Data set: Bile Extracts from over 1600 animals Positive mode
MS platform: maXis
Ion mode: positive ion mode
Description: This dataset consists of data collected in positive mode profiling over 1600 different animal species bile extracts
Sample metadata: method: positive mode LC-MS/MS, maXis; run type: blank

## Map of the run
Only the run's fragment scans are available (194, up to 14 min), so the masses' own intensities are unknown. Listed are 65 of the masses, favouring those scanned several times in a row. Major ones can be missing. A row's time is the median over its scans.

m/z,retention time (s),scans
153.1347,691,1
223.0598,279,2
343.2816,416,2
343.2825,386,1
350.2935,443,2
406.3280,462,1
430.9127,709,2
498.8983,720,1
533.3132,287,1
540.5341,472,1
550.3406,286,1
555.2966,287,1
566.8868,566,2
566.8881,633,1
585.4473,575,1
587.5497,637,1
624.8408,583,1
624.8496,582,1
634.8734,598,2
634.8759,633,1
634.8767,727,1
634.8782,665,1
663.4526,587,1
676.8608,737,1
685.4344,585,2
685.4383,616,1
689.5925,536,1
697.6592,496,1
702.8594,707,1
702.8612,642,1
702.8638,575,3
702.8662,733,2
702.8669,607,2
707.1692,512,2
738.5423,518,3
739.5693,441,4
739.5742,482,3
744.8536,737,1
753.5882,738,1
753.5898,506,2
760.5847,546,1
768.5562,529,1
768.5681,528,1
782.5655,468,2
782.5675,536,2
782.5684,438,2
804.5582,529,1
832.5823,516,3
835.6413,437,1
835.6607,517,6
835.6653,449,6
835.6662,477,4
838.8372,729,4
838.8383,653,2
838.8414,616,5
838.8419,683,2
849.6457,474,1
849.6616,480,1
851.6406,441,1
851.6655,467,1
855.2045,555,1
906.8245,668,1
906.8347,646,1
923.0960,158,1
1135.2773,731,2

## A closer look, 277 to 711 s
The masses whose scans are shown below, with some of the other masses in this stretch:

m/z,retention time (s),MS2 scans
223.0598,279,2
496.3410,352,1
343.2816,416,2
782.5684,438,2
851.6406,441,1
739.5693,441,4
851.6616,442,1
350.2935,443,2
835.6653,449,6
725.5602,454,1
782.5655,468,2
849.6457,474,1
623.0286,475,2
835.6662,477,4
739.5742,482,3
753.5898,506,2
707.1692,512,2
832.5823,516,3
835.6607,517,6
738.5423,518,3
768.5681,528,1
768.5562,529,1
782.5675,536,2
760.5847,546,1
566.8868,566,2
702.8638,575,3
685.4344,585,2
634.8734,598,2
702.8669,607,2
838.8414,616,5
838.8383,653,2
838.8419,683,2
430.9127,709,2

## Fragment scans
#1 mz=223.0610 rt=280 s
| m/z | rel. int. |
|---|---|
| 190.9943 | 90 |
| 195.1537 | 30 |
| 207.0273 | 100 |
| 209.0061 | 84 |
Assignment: Likely siloxane background ion. This scan alone may not settle the call.

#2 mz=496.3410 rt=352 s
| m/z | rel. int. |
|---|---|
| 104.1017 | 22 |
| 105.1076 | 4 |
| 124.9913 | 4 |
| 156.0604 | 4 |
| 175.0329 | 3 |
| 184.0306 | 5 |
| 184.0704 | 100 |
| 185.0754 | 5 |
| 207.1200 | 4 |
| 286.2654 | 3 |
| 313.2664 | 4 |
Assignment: Composition C24H51NO7P+; not identified further. This scan alone may not settle the call.

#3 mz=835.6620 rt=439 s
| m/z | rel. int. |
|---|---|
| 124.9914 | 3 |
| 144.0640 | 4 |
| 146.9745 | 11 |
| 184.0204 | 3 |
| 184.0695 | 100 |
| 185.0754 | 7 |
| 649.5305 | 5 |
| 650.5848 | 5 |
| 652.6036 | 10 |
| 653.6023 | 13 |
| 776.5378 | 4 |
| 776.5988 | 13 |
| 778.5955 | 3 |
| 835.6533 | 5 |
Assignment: Best ion formula, uncertain: C49H92N2O6P+.

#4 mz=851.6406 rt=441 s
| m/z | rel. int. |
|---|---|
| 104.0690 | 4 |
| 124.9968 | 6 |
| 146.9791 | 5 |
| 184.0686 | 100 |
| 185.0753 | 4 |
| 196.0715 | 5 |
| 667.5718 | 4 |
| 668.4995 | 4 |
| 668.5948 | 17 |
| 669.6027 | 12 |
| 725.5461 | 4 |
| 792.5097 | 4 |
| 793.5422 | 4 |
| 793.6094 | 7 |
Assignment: Best ion formula, uncertain: C47H93KN2O6P+. Another ion of the same compound would help confirm this.

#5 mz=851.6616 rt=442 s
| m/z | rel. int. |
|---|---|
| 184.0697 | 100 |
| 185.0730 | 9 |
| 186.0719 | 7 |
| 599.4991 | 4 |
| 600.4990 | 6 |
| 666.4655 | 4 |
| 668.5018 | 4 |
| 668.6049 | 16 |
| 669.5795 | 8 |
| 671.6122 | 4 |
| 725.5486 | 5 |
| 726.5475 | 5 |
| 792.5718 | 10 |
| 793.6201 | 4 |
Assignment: Best ion formula, uncertain: C49H92N2O7P+. This scan alone may not settle the call.

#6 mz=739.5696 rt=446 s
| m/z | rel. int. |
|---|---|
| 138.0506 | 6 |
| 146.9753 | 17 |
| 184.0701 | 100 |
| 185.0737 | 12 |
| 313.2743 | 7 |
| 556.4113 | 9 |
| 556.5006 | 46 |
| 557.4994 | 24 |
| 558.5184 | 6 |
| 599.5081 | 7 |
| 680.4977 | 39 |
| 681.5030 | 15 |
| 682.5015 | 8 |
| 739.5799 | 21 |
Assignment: Best ion formula, uncertain: C40H81N2NaO6P+.

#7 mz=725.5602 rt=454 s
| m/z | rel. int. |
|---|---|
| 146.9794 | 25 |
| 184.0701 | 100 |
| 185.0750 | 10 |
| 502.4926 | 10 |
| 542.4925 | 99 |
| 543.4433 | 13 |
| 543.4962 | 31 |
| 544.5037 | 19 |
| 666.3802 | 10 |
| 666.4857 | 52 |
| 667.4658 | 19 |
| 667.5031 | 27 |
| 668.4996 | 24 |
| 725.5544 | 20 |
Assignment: Best ion formula, uncertain: C41H78N2O6P+. This scan alone may not settle the call.
Peak assignments: 725.5544 = C41H78N2O6P+ precursor; 668.4996 = C38H71NO6P+ loss of C3H7N; 667.5031 = C39H72O6P+ loss of C2H6N2; 666.4857 = C38H69NO6P+ loss of C3H9N; 542.4925 = C36H64NO2+ loss of C5H14NO4P; 502.4926 = C34H64NO+

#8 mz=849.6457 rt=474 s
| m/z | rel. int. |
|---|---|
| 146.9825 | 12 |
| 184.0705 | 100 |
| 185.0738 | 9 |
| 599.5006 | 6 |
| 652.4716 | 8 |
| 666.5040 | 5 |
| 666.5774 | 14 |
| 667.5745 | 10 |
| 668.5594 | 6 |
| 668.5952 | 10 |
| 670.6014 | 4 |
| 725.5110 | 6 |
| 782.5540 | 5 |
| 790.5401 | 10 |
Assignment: Best ion formula, uncertain: C49H90N2O7P+.

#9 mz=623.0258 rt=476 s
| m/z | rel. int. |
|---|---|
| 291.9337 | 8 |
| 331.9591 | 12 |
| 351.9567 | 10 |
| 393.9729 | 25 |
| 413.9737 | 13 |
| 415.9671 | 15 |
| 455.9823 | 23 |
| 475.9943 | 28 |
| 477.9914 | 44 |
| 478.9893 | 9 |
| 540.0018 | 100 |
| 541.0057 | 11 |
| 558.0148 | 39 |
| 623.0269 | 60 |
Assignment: Likely inorganic or metal-containing ion.

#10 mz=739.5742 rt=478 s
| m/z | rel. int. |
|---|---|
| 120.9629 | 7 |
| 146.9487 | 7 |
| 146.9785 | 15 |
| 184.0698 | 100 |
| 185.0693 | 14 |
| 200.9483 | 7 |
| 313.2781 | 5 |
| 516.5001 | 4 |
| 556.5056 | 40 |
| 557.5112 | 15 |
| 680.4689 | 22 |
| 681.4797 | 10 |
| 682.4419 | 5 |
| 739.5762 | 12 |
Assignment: Best ion formula, uncertain: C42H80N2O6P+.

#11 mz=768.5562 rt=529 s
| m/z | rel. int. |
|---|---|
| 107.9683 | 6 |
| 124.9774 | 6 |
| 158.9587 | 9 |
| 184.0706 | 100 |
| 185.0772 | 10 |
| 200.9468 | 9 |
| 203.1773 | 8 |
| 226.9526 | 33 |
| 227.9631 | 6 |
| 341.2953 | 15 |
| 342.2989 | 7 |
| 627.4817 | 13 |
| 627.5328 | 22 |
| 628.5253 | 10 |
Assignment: Best ion formula, uncertain: C43H79NO8P+.

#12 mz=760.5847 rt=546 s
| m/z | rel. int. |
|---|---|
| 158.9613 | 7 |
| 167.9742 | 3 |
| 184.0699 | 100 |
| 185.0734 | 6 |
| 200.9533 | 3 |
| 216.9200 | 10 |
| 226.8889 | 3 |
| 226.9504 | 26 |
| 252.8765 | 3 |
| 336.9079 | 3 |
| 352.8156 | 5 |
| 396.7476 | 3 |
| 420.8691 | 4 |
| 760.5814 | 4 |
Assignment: Composition C42H83NO8P+; not identified further. This scan alone may not settle the call.

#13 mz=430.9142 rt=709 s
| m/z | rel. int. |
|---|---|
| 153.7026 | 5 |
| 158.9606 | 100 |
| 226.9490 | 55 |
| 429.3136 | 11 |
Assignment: Likely salt cluster ion.

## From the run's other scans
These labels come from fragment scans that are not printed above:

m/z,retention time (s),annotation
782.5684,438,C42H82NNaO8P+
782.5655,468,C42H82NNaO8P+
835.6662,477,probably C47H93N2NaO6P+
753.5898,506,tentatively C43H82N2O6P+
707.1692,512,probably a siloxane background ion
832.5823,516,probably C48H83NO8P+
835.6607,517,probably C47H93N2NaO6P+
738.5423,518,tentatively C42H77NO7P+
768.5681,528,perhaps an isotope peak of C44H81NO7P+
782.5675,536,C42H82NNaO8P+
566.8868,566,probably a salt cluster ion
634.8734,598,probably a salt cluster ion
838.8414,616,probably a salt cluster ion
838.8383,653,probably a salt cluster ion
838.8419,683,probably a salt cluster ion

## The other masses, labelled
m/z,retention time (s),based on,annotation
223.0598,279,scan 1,probably a siloxane background ion
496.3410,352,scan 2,probably C24H51NO7P+
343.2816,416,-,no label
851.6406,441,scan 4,tentatively C47H93KN2O6P+
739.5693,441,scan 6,tentatively C40H81N2NaO6P+
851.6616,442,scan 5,tentatively C49H92N2O7P+
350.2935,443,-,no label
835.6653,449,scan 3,tentatively C49H92N2O6P+
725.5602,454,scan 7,tentatively C41H78N2O6P+
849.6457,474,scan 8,tentatively C49H90N2O7P+
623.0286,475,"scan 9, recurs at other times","probably an inorganic or metal-containing ion (perhaps background, or a peak's tail)"
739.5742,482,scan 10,tentatively C42H80N2O6P+
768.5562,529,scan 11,tentatively C43H79NO8P+
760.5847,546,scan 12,probably C42H83NO8P+
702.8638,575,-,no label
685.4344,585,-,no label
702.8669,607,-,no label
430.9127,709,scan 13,probably a salt cluster ion